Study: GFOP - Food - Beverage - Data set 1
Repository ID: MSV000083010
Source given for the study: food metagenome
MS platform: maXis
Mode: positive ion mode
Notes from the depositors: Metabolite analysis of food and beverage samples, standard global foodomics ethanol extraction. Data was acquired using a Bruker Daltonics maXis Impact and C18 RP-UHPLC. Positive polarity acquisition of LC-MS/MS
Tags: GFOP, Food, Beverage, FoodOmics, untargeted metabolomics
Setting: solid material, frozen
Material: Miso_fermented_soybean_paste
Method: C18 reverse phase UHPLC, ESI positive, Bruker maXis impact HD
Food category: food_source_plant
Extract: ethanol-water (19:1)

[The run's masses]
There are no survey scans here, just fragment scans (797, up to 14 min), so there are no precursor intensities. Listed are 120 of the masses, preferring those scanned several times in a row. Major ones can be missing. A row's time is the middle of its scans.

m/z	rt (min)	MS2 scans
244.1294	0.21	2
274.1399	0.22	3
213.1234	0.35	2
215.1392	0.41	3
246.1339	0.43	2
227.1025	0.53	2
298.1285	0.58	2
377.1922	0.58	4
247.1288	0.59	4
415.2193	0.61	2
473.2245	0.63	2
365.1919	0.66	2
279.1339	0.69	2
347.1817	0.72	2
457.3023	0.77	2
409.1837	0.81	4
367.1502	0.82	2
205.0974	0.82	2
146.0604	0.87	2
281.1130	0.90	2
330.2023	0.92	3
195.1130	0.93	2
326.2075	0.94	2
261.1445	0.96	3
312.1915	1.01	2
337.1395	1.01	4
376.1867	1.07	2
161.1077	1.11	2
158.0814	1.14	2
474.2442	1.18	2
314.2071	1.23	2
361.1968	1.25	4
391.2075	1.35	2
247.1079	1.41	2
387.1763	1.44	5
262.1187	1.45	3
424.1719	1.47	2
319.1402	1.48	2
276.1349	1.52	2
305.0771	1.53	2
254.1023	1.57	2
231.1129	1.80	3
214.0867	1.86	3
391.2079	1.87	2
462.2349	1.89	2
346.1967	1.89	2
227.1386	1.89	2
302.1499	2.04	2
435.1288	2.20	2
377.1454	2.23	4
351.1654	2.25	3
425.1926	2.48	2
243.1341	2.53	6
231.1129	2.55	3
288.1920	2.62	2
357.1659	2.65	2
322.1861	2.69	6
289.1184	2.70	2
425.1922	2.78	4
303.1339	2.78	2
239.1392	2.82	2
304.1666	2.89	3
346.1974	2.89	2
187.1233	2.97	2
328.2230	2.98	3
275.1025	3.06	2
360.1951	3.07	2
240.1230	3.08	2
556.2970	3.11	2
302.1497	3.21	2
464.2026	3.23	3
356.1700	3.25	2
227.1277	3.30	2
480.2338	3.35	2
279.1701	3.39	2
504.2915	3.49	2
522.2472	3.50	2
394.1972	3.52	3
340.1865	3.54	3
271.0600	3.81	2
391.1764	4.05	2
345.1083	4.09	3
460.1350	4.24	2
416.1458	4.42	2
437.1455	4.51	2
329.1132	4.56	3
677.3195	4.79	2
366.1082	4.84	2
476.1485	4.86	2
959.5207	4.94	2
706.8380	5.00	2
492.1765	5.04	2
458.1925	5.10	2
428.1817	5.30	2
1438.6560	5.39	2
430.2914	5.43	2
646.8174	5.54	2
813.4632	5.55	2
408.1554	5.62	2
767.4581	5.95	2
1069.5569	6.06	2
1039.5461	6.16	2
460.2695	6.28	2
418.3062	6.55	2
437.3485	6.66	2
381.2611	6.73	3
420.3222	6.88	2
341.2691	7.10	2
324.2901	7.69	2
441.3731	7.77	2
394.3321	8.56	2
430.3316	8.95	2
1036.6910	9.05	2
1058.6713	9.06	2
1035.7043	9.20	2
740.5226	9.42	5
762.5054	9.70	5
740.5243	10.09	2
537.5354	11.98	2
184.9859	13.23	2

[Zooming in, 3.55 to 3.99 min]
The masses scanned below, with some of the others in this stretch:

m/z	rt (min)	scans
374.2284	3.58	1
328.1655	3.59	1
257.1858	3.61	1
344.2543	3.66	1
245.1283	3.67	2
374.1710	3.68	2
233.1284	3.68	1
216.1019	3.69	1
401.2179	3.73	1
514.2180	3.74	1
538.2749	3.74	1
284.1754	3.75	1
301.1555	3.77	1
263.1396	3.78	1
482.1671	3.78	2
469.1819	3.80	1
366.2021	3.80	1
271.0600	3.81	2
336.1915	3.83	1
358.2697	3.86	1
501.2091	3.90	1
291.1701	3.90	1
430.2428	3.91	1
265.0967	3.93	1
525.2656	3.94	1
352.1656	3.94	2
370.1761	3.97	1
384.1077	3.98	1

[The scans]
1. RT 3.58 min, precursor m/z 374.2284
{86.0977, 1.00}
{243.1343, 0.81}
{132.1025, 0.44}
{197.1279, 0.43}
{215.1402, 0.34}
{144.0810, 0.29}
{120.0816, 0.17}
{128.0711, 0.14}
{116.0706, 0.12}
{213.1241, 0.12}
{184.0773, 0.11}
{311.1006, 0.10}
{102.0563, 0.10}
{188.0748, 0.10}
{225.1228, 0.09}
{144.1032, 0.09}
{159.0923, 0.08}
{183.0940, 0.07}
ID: C17H32N3O6+; most likely C17H31N3O6 as [M+H]+. No structure assigned. Estimated probability 0.77.
Possible structures for C17H31N3O6 [M+H]+ (probability):
  Ile-Glu-Ile, CCC(C)C(N)C(=O)NC(CCC(=O)O)C(=O)NC(C(=O)O)C(C)CC 16%
  Glu-Ile-Leu, CCC(C)C(NC(=O)C(N)CCC(=O)O)C(=O)NC(CC(C)C)C(=O)O 7%
  Ile-Glu-Leu, CCC(C)C(N)C(=O)NC(CCC(=O)O)C(=O)NC(CC(C)C)C(=O)O 7%
  Leu-Glu-Ile, CCC(C)C(NC(=O)C(CCC(=O)O)NC(=O)C(N)CC(C)C)C(=O)O 6%
  not listed 64%
Annotated peaks:
  116.0706 = C5H10NO2+
  120.0816 = C8H10N+
  128.0711 = C6H10NO2+
  132.1025 = C6H14NO2+
  144.0810 = C10H10N+
  144.1032 = C7H14NO2+
  159.0923 = C10H11N2+
  213.1241 = C10H17N2O3+ loss of C7H15NO3
  215.1402 = C10H19N2O3+ loss of C7H13NO3
  243.1343 = C11H19N2O4+ loss of C6H13NO2

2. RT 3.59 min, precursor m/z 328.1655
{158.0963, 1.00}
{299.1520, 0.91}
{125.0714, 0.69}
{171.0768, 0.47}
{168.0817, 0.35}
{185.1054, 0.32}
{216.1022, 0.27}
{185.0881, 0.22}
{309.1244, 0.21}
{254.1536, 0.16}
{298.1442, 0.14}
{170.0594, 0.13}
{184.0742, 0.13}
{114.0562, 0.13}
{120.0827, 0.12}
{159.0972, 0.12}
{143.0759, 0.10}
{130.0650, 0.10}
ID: C18H22N3O3+; most likely C18H21N3O3 as [M+H]+. No structure assigned. Estimated probability 0.94.
Possible structures for C18H21N3O3 [M+H]+ (probability):
  CC1NC(C(=O)N2CCCC2C(=O)O)Cc2c1[nH]c1ccccc21 (in silico) 17%
  not listed 83%
Annotated peaks:
  114.0562 = C5H8NO2+
  125.0714 = C6H9N2O+
  130.0650 = C9H8N+ loss of C9H14N2O3
  158.0963 = C11H12N+ loss of C7H10N2O3
  168.0817 = C12H10N+ loss of C6H12N2O3
  171.0768 = C7H11N2O3+ loss of C11H11N
  216.1022 = C13H14NO2+ loss of C5H8N2O

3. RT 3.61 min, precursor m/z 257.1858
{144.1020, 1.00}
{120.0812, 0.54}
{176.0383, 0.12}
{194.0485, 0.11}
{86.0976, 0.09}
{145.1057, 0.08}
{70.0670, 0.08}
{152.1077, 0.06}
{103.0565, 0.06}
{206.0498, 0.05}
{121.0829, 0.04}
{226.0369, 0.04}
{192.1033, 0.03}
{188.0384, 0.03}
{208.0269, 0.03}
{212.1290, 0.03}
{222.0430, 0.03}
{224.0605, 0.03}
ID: C13H25N2O3+; most likely C13H24N2O3 as [M+H]+. No structure assigned. Estimated probability 0.86. Class: Carboxylic acids and derivatives.
Annotated peaks:
  86.0976 = C5H12N+ loss of C8H13NO3
  120.0812 = C8H10N+
  144.1020 = C7H14NO2+ loss of C6H11NO
  152.1077 = C9H14NO+ loss of C4H11NO2

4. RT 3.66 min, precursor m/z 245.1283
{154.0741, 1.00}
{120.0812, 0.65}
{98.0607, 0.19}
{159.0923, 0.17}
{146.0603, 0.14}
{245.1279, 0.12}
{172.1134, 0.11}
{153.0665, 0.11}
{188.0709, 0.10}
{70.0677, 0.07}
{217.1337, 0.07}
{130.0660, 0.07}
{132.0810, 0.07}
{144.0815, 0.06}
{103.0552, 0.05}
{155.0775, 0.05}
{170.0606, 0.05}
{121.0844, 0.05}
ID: Ion formula C14H17N2O2+; adduct and structure open. Estimated probability 1.00. Class: Carboxylic acids and derivatives.
Annotated peaks:
  98.0607 = C5H8NO+ loss of C9H9NO
  103.0552 = C8H7+ loss of C6H10N2O2
  120.0812 = C8H10N+ loss of C6H7NO2
  130.0660 = C9H8N+ loss of C5H9NO2
  132.0810 = C9H10N+ loss of C5H7NO2
  144.0815 = C10H10N+ loss of C4H7NO2
  146.0603 = C9H8NO+ loss of C5H9NO
  153.0665 = C7H9N2O2+ loss of C7H8
  154.0741 = C7H10N2O2+•
  159.0923 = C10H11N2+ loss of C4H6O2
  170.0606 = C11H8NO+ loss of C3H9NO
  172.1134 = C12H14N+ loss of C2H3NO2
  188.0709 = C11H10NO2+ loss of C3H7N
  217.1337 = C13H17N2O+ loss of CO
  245.1279 = C14H17N2O2+ precursor

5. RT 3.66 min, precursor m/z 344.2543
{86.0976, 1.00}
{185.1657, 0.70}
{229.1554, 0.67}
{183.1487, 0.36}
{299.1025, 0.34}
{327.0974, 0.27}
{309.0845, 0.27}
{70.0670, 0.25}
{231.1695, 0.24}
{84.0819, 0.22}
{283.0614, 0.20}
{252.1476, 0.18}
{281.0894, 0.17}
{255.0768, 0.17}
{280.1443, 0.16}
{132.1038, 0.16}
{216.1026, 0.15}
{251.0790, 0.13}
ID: Ion formula C17H34N3O4+; adduct and structure open.

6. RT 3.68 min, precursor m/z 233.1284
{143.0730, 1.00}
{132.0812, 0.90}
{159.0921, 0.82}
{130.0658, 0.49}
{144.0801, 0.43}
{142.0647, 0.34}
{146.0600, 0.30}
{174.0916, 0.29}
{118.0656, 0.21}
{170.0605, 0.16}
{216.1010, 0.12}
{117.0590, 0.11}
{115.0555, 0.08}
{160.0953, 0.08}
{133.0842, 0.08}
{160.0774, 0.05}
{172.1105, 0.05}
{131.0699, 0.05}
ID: C13H16N2O2, seen as [M+H]+. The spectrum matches Tryptophan ethyl ester, CCOC(=O)C(N)Cc1c[nH]c2ccccc12 (MSI level 2). Class: Organic acids and derivatives / Carboxylic acids and derivatives.
Annotated peaks:
  115.0555 = C9H7+ loss of C4H10N2O2
  118.0656 = C8H8N+ from *c1c[nH]c2ccccc12
  130.0658 = C9H8N+ indolylmethyl (quinolinium)
  132.0812 = C9H10N+ from *Cc1c[nH]c2ccccc12
  142.0647 = C10H8N+ loss of C3H9NO2
  143.0730 = C10H9N+•
  146.0600 = C9H8NO+ loss of C4H9NO
  159.0921 = C10H11N2+ tryptophan immonium
  170.0605 = C11H8NO+
  174.0916 = C11H12NO+ loss of C2H5NO

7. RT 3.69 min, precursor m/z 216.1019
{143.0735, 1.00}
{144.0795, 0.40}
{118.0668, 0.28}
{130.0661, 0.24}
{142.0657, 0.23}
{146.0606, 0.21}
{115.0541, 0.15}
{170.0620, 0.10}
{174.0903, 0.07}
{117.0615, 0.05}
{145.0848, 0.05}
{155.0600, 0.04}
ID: Elutes with scan 6, and the two masses fit one molecule, C13H16N2O2, as [M+H]+ there and [M+H-NH3]+ here. So this ion is probably C13H14NO2+.
Annotated peaks:
  115.0541 = C9H7+ loss of C4H7NO2
  130.0661 = C9H8N+ loss of C4H6O2
  142.0657 = C10H8N+ loss of C3H6O2
  143.0735 = C10H9N+•
  146.0606 = C9H8NO+ loss of C4H6O

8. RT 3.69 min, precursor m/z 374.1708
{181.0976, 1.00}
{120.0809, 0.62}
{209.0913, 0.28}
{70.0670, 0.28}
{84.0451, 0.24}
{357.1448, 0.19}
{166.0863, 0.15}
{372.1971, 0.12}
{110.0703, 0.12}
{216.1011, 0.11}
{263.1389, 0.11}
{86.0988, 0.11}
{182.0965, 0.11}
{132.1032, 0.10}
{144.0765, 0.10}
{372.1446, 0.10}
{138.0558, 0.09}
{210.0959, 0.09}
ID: C19H24N3O5+; most likely C19H23N3O5 as [M+H]+. No structure assigned. Estimated probability 0.77.
Annotated peaks:
  84.0451 = C4H6NO+
  120.0809 = C8H10N+
  132.1032 = C6H14NO2+
  138.0558 = C7H8NO2+
  144.0765 = C5H10N3O2+
  166.0863 = C9H12NO2+
  181.0976 = C9H13N2O2+ loss of C10H11NO3
  182.0965 = C13H12N+ loss of C6H12N2O5
  263.1389 = C14H19N2O3+ loss of C5H5NO2
  357.1448 = C19H21N2O5+ loss of NH3

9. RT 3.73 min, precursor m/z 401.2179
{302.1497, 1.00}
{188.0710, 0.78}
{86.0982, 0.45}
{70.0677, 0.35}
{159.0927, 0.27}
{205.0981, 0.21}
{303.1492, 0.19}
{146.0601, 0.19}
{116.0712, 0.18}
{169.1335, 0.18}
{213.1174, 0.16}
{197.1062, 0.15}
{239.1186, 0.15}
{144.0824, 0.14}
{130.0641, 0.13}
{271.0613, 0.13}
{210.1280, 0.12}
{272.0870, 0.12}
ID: Ion formula probably C21H29N4O4+.

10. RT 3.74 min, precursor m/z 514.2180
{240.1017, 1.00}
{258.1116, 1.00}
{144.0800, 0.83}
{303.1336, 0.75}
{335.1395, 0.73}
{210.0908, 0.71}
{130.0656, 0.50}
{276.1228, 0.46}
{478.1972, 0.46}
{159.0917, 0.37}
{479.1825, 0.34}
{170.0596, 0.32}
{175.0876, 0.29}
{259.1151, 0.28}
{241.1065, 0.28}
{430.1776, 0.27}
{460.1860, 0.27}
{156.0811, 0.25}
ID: C26H32N3O8+; most likely C26H31N3O8 as [M+H]+. No structure assigned. Estimated probability 0.96. Class: Carboxylic acids and derivatives.
Annotated peaks:
  130.0656 = C9H8N+
  156.0811 = C11H10N+
  159.0917 = C10H11N2+
  175.0876 = C10H11N2O+
  240.1017 = C15H14NO2+
  258.1116 = C12H18O6+•
  335.1395 = C20H19N2O3+ loss of C6H13NO5
  430.1776 = C25H24N3O4+
  460.1860 = C23H28N2O8+•
  478.1972 = C26H28N3O6+ loss of 2 H2O
  479.1825 = C26H27N2O7+ loss of H2O + NH3

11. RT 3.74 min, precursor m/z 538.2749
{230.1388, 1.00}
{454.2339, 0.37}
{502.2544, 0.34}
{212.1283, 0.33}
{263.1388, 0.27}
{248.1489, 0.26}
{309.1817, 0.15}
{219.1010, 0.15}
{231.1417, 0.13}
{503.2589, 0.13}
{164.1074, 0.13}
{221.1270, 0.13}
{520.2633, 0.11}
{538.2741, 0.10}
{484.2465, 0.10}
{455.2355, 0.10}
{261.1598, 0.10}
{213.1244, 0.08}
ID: C26H40N3O9+; most likely C26H39N3O9 as [M+H]+. No structure assigned. This scan alone may not settle the call. Estimated probability 0.77.
Possible structures for C26H39N3O9 [M+H]+ (probability):
  CC(C)CC(NCC(=O)C(O)C(O)C(O)CO)C(=O)N1CCCC1C(=O)NC(Cc1ccccc1)C(=O)O (in silico) 8%
  CCC(C)C(NCC(=O)C(O)C(O)C(O)CO)C(=O)N1CCCC1C(=O)NC(Cc1ccccc1)C(=O)O (in silico) 4%
  not listed 88%
Annotated peaks:
  164.1074 = C10H14NO+
  212.1283 = C11H18NO3+
  213.1244 = C10H17N2O3+
  219.1010 = C11H13N3O2+•
  230.1388 = C11H20NO4+
  261.1598 = C15H21N2O2+
  309.1817 = C16H25N2O4+
  454.2339 = C25H32N3O5+
  484.2465 = C26H34N3O6+ loss of 3 H2O
  538.2741 = C26H40N3O9+ precursor

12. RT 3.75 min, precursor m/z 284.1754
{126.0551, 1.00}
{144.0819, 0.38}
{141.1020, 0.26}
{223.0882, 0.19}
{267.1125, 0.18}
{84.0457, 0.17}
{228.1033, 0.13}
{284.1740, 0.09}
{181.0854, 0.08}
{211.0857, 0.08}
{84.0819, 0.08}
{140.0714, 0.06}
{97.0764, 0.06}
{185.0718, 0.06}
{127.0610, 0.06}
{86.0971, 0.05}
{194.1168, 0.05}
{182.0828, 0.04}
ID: By mass alone: 144.0819 C10H10N+, 97.0764 C5H9N2+, 86.0971 C5H12N+.

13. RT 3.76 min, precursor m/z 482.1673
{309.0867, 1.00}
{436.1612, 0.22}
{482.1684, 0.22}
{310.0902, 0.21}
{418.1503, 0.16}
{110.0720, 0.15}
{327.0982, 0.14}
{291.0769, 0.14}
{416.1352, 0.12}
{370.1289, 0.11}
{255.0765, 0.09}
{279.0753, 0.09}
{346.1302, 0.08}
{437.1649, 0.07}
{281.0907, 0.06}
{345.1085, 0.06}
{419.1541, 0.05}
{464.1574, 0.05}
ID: C23H24N5O7+; most likely C23H23N5O7 as [M+H]+. No structure assigned. Estimated probability 0.92.
Annotated peaks:
  110.0720 = C5H8N3+
  255.0765 = C14H11N2O3+
  291.0769 = C17H11N2O3+ loss of C6H13N3O4
  309.0867 = C15H11N5O3+•
  327.0982 = C17H15N2O5+ loss of C6H9N3O2
  345.1085 = C17H17N2O6+ loss of C6H7N3O
  370.1289 = C20H20NO6+ loss of C3H4N4O
  416.1352 = C22H18N5O4+
  418.1503 = C19H22N4O7+•
  464.1574 = C23H22N5O6+ loss of H2O
  482.1684 = C23H24N5O7+ precursor

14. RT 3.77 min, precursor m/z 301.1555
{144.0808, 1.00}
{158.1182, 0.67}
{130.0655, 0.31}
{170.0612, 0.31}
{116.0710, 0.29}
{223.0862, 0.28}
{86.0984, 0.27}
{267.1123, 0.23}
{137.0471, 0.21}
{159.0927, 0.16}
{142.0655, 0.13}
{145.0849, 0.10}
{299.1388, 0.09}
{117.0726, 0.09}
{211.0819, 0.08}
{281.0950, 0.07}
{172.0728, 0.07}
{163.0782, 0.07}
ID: Formula candidates: C17H21N2O3+ 0.39. By mass alone: 159.0927 C10H11N2+, 144.0808 C10H10N+, 142.0655 C10H8N+, 130.0655 C9H8N+, 116.0710 C5H10NO2+.

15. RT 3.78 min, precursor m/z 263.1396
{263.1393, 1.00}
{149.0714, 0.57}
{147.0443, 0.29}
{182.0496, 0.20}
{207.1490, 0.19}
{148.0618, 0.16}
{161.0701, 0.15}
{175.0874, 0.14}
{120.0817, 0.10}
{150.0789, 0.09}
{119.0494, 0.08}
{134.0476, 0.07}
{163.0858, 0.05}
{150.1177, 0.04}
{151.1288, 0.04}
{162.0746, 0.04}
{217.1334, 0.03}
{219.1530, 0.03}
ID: Ion formula probably C14H19N2O3+. Estimated probability 0.55.
Annotated peaks:
  119.0494 = C8H7O+ loss of C6H12N2O2
  120.0817 = C8H10N+ loss of C6H9NO3
  134.0476 = C7H6N2O+•
  147.0443 = C9H7O2+ loss of C5H12N2O
  149.0714 = C8H9N2O+ loss of C6H10O2
  150.0789 = C8H10N2O+•
  175.0874 = C10H11N2O+ loss of C4H8O2
  207.1490 = C12H19N2O+ loss of C2O2
  217.1334 = C13H17N2O+ loss of CH2O2
  263.1393 = C14H19N2O3+ precursor

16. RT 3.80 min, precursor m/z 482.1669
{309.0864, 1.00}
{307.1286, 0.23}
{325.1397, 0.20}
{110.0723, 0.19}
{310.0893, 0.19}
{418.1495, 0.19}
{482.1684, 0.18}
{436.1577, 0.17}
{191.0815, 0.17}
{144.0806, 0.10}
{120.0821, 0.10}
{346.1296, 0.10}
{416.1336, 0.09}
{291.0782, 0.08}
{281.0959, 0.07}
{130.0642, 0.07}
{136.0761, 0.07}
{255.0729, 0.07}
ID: C23H24N5O7+; most likely C23H23N5O7 as [M+H]+. No structure assigned. Estimated probability 0.86.
Annotated peaks:
  110.0723 = C5H8N3+
  120.0821 = C8H10N+
  136.0761 = C8H10NO+
  144.0806 = C10H10N+
  191.0815 = C10H11N2O2+
  255.0729 = C9H11N4O5+
  291.0782 = C17H11N2O3+ loss of C6H13N3O4
  307.1286 = C13H17N5O4+•
  418.1495 = C19H22N4O7+•
  482.1684 = C23H24N5O7+ precursor

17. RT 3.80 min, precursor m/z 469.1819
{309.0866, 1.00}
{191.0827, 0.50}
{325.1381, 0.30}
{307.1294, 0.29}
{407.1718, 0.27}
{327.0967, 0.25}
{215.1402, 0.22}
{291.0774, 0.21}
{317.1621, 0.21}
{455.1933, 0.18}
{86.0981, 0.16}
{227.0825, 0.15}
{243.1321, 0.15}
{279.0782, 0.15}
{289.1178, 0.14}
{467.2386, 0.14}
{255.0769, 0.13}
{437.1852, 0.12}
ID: Ion formula probably C21H29N2O10+. This scan alone may not settle the call.

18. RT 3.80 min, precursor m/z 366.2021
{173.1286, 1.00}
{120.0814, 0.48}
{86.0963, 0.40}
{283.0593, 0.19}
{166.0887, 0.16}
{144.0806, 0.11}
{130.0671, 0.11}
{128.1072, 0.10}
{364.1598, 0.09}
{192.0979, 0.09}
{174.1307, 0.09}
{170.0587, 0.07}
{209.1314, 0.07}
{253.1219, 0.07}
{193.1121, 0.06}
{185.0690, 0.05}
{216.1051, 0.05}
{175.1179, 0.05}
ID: C18H28N3O5+; most likely C18H27N3O5 as [M+H]+. No structure assigned. Estimated probability 0.80.
Possible structures for C18H27N3O5 [M+H]+ (probability):
  Leu-Ser-Phe, CC(C)CC(N)C(=O)NC(CO)C(=O)NC(Cc1ccccc1)C(=O)O 15%
  Ser-Ile-Phe, CCC(C)C(NC(=O)C(N)CO)C(=O)NC(Cc1ccccc1)C(=O)O 12%
  Ser-Leu-Phe, CC(C)CC(NC(=O)C(N)CO)C(=O)NC(Cc1ccccc1)C(=O)O 11%
  Ile-Ser-Phe, CCC(C)C(N)C(=O)NC(CO)C(=O)NC(Cc1ccccc1)C(=O)O 8%
  Thr-Val-Phe, CC(C)C(NC(=O)C(N)C(C)O)C(=O)NC(Cc1ccccc1)C(=O)O 8%
  not listed 46%
Annotated peaks:
  86.0963 = C5H12N+
  120.0814 = C8H10N+
  128.1072 = C7H14NO+
  144.0806 = C10H10N+
  173.1286 = C8H17N2O2+ loss of C10H11NO3
  192.0979 = C6H14N3O4+ loss of C12H14O

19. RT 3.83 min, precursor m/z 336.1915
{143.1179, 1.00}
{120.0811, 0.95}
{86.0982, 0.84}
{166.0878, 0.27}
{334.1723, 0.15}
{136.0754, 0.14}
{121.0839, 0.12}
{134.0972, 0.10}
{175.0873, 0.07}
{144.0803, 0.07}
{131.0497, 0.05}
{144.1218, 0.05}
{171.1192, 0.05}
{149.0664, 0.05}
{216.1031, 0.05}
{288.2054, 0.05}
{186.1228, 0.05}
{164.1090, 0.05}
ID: Tentatively Gly-Leu-Phe, CC(C)CC(NC(=O)CN)C(=O)NC(Cc1ccccc1)C(=O)O or a related isomer (C17H25N3O4, [M+H]+). This scan alone may not settle the call. Estimated probability 0.52.
Possible structures for C17H25N3O4 [M+H]+ (probability):
  Gly-Leu-Phe, CC(C)CC(NC(=O)CN)C(=O)NC(Cc1ccccc1)C(=O)O 18%
  Leu-Gly-Phe, CC(C)CC(N)C(=O)NCC(=O)NC(Cc1ccccc1)C(=O)O 5%
  Gly-Ile-Phe, CCC(C)C(NC(=O)CN)C(=O)NC(Cc1ccccc1)C(=O)O 5%
  Gly-Phe-Leu, CC(C)CC(NC(=O)C(Cc1ccccc1)NC(=O)CN)C(=O)O 3%
  not listed 69%
Annotated peaks:
  120.0811 = C8H10N+
  131.0497 = C9H7O+
  134.0972 = C9H12N+
  136.0754 = C8H10NO+
  143.1179 = C7H15N2O+ loss of C10H11NO3
  144.0803 = C10H10N+ loss of C7H16N2O4
  175.0873 = C10H11N2O+ loss of C7H15NO3
  216.1031 = C13H14NO2+ loss of C4H12N2O2

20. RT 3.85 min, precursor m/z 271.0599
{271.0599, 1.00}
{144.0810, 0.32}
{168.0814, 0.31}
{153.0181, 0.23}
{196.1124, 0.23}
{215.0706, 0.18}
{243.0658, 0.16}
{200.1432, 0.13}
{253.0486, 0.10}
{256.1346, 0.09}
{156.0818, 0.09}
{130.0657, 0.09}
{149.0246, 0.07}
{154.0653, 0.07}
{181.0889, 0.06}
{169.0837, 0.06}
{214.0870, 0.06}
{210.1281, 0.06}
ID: Ion formula C15H11O5+; adduct and structure open.

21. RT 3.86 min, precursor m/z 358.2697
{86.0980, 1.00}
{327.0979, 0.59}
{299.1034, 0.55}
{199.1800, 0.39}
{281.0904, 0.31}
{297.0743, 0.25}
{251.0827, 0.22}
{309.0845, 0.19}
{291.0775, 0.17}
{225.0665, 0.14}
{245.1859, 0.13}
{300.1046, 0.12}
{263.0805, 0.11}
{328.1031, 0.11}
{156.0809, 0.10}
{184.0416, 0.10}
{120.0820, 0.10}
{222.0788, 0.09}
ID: Ion formula C18H36N3O4+; adduct and structure open. This scan alone may not settle the call. Much of the strong signal is not assigned to this ion.

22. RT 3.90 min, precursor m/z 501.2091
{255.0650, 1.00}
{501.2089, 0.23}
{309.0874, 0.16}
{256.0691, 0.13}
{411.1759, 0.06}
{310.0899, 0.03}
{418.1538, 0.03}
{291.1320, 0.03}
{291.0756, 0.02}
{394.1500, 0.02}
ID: No annotation.

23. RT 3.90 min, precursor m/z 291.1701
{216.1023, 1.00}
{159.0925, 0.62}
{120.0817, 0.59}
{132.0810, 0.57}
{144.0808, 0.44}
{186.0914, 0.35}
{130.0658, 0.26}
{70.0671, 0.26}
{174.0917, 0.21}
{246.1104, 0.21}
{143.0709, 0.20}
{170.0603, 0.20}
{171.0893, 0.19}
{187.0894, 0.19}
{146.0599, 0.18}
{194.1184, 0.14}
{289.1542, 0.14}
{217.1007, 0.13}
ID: C16H23N2O3+; most likely C16H22N2O3 as [M+H]+. No structure assigned. Estimated probability 0.94.
Possible structures for C16H22N2O3 [M+H]+ (probability):
  CC(C)OCCOC(=O)C(N)Cc1c[nH]c2ccccc12 6%
  2-propoxyethyl (2S)-2-amino-3-(1H-indol-3-yl)propanoate, CCCOCCOC(=O)C(N)Cc1c[nH]c2ccccc12 6%
  not listed 88%
Annotated peaks:
  120.0817 = C8H10N+ loss of C8H13NO3
  130.0658 = C9H8N+ loss of C7H15NO3
  132.0810 = C9H10N+ loss of C7H13NO3
  143.0709 = C7H11O3+ loss of C9H12N2
  144.0808 = C10H10N+ loss of C6H13NO3
  146.0599 = C9H8NO+ loss of C7H15NO2
  159.0925 = C10H11N2+ loss of C6H12O3
  174.0917 = C11H12NO+ loss of C5H11NO2
  186.0914 = C12H12NO+ loss of C4H11NO2
  194.1184 = C11H16NO2+ loss of C5H7NO
  216.1023 = C13H14NO2+ loss of C3H9NO

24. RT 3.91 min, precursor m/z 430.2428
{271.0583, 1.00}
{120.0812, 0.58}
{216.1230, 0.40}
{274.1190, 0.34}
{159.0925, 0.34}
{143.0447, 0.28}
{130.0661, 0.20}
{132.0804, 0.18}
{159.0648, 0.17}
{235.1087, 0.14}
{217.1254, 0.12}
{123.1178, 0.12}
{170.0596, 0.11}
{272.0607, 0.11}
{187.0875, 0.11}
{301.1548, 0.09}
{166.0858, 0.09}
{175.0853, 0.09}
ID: Ion formula C21H36NO8+; adduct and structure open. This scan alone may not settle the call. Much of the strong signal is not assigned to this ion.

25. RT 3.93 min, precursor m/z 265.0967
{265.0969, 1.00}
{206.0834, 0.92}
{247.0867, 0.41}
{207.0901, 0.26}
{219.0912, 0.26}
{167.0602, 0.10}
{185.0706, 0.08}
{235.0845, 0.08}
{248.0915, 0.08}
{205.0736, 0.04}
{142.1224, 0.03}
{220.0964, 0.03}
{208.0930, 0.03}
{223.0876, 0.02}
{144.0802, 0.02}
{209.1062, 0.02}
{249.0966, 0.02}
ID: Ion formula probably C16H13N2O2+. The call may need more than this one scan.

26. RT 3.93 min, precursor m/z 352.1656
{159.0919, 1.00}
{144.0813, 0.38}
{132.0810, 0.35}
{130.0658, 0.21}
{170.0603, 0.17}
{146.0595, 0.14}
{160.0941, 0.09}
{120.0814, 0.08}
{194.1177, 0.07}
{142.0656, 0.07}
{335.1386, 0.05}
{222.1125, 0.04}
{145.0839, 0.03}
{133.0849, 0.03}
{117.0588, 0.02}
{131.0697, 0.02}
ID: C20H21N3O3, seen as [M+H]+. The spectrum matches Trp-Phe, NC(Cc1c[nH]c2ccccc12)C(=O)NC(Cc1ccccc1)C(=O)O (MSI level 2).
Annotated peaks:
  120.0814 = C8H10N+ phenylalanine immonium
  130.0658 = C9H8N+ indolylmethyl (quinolinium)
  132.0810 = C9H10N+ from *Cc1c[nH]c2ccccc12
  142.0656 = C10H8N+
  144.0813 = C10H10N+
  159.0919 = C10H11N2+ tryptophan immonium
  170.0603 = C11H8NO+ loss of C9H14N2O2

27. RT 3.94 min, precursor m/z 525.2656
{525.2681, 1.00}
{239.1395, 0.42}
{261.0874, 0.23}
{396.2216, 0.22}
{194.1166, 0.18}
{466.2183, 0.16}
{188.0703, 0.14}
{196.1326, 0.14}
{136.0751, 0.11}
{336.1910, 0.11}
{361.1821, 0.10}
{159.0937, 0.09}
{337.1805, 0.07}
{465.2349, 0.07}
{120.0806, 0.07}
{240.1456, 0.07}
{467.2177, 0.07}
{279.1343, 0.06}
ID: By mass alone: 120.0806 C8H10N+.

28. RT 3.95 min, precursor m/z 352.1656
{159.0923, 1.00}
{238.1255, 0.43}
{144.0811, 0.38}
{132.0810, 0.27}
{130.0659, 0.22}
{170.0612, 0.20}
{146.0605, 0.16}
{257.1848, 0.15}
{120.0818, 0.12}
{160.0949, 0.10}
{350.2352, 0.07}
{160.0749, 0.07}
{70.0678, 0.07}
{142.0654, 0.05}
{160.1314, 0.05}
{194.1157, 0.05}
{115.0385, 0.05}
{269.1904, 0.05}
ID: Likely Trp-Phe, NC(Cc1c[nH]c2ccccc12)C(=O)NC(Cc1ccccc1)C(=O)O or a close isomer (C20H21N3O3, [M+H]+). Estimated probability 0.83.
Annotated peaks:
  115.0385 = C5H7O3+
  120.0818 = C8H10N+
  130.0659 = C9H8N+
  132.0810 = C9H10N+
  142.0654 = C10H8N+
  144.0811 = C10H10N+
  146.0605 = C9H8NO+
  159.0923 = C10H11N2+ loss of C10H11NO3
  170.0612 = C11H8NO+ loss of C9H14N2O2

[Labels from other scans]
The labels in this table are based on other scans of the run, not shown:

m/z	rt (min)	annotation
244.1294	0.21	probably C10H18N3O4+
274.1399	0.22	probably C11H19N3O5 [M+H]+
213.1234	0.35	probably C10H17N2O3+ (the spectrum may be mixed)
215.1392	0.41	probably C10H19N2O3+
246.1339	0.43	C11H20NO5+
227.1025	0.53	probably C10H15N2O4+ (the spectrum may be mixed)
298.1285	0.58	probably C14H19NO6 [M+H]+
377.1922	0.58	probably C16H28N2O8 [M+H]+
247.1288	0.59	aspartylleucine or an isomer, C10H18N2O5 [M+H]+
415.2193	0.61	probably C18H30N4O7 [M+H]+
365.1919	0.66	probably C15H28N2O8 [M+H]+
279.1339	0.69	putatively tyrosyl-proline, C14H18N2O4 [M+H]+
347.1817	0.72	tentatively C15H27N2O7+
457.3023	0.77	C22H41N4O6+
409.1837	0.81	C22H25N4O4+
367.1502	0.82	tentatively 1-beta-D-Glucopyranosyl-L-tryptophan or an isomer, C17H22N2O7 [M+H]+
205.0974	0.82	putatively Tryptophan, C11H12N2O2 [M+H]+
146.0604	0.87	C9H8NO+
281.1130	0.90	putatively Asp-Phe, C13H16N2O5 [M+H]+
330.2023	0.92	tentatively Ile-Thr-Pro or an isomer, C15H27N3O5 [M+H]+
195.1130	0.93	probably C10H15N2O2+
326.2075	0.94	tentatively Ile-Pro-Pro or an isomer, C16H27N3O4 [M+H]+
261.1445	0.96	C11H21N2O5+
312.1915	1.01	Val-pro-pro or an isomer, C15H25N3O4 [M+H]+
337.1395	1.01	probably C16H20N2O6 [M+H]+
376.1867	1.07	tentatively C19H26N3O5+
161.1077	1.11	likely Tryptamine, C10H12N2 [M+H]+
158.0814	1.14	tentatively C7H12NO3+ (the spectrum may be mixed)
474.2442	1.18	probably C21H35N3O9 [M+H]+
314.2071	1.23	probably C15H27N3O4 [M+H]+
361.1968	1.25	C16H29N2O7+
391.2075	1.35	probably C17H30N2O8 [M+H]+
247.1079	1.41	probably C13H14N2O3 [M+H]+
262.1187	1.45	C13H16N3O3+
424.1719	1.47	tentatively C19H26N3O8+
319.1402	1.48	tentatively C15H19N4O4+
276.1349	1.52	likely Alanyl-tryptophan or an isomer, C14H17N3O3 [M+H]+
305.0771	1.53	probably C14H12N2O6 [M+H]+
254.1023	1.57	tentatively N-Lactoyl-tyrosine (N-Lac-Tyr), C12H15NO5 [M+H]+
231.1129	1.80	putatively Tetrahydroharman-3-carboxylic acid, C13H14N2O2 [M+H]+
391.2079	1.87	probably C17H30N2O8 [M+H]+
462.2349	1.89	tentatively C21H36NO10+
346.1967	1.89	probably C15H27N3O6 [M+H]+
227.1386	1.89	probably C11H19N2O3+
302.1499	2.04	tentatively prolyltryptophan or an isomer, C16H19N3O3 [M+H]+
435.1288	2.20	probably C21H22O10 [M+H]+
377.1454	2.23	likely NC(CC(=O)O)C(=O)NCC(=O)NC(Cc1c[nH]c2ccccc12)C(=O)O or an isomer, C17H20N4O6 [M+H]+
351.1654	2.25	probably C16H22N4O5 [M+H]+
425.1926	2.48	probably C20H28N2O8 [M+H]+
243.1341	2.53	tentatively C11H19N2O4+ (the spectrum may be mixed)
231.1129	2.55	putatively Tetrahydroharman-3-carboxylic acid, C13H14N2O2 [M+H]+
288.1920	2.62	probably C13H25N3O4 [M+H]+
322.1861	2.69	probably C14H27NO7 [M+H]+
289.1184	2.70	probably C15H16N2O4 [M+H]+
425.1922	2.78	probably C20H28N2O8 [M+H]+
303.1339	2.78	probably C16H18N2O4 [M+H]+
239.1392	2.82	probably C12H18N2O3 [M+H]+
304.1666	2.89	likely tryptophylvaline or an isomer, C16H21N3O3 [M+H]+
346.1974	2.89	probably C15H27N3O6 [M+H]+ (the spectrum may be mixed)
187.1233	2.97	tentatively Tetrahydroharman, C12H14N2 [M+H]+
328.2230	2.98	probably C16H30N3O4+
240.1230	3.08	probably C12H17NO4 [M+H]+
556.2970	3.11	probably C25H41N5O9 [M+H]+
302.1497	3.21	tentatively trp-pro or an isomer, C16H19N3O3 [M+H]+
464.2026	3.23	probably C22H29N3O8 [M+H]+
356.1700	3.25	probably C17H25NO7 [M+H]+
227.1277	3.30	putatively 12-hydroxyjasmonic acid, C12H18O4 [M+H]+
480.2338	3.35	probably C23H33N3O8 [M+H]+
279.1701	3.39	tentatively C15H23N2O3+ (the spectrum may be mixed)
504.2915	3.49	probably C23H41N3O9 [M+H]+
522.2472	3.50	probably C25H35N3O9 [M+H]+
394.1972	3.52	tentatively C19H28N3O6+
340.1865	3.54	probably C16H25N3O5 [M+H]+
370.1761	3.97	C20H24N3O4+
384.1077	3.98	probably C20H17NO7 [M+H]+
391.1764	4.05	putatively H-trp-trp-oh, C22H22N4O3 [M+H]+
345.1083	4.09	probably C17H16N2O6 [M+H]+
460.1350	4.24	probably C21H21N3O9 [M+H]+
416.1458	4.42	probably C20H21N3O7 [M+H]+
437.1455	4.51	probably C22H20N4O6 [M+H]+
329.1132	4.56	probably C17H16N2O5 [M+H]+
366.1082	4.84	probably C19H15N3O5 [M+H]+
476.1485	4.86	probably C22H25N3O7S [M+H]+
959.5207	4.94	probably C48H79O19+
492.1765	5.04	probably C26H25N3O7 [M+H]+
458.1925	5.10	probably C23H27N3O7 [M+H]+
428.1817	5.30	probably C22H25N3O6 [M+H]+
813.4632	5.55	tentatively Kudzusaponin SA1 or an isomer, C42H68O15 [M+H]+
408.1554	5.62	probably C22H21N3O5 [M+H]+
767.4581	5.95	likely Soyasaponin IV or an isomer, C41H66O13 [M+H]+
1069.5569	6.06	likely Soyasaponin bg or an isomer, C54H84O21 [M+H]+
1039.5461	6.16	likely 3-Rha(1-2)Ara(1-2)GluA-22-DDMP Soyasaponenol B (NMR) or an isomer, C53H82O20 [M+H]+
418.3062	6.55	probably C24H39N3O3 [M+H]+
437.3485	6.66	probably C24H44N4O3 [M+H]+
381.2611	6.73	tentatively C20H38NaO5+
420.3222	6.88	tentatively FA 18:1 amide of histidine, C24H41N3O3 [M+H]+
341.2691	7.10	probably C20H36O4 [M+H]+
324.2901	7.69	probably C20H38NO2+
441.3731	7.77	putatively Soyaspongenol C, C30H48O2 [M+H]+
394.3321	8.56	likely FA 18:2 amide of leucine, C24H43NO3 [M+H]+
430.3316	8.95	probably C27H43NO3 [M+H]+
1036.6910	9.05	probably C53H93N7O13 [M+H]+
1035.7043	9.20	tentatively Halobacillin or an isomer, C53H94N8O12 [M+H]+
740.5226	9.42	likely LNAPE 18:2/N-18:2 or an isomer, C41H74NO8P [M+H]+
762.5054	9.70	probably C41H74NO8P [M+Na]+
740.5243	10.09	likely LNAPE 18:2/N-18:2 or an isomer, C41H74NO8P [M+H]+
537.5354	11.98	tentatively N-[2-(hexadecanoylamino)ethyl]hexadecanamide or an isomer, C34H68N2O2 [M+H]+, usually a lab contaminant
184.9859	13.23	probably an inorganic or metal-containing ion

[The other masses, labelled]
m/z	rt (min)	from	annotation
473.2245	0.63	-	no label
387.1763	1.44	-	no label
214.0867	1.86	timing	probably [M+H-NH3]+ of the molecule that gives 231.1129 (putatively Tetrahydroharman-3-carboxylic acid)
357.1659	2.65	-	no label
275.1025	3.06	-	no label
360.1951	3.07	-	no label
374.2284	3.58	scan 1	probably C17H31N3O6 [M+H]+
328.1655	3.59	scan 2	probably C18H21N3O3 [M+H]+
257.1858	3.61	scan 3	probably C13H24N2O3 [M+H]+
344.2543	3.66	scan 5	probably C17H34N3O4+
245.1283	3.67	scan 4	C14H17N2O2+
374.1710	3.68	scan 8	probably C19H23N3O5 [M+H]+
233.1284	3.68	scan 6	putatively Tryptophan ethyl ester, C13H16N2O2 [M+H]+
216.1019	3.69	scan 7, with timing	probably [M+H-NH3]+ of the molecule that gives 233.1284 (putatively Tryptophan ethyl ester)
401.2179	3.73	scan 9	tentatively C21H29N4O4+
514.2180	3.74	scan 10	probably C26H31N3O8 [M+H]+
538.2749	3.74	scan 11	probably C26H39N3O9 [M+H]+
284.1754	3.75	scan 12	no label
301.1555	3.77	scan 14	no label
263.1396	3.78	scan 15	tentatively C14H19N2O3+
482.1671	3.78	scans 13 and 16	probably C23H23N5O7 [M+H]+
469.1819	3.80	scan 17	tentatively C21H29N2O10+
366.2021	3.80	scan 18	probably C18H27N3O5 [M+H]+
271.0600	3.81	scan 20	probably C15H11O5+
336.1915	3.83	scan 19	tentatively Gly-Leu-Phe or an isomer, C17H25N3O4 [M+H]+
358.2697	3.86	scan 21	probably C18H36N3O4+ (the spectrum may be mixed)
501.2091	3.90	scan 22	no label
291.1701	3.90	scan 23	probably C16H22N2O3 [M+H]+
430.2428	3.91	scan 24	probably C21H36NO8+ (the spectrum may be mixed)
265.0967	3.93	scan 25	tentatively C16H13N2O2+
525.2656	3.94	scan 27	no label
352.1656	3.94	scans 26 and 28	putatively Trp-Phe, C20H21N3O3 [M+H]+
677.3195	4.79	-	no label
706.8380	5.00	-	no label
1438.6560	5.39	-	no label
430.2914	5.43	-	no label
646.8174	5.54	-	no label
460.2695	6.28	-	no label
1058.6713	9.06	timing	probably [M+Na]+ of the molecule that gives 1036.6910 (C53H93N7O13)

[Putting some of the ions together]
- At 1.80 min, 2 masses probably come from one molecule, putatively Tetrahydroharman-3-carboxylic acid (C13H14N2O2): 231.1129 [M+H]+ and 214.0867 [M+H-NH3]+.
- At 3.68 min, 2 masses probably come from one molecule, putatively Tryptophan ethyl ester (C13H16N2O2): 233.1284 [M+H]+ and 216.1019 [M+H-NH3]+.
- At 9.05 min, 2 masses probably come from one molecule, C53H93N7O13: 1036.6910 [M+H]+ and 1058.6713 [M+Na]+.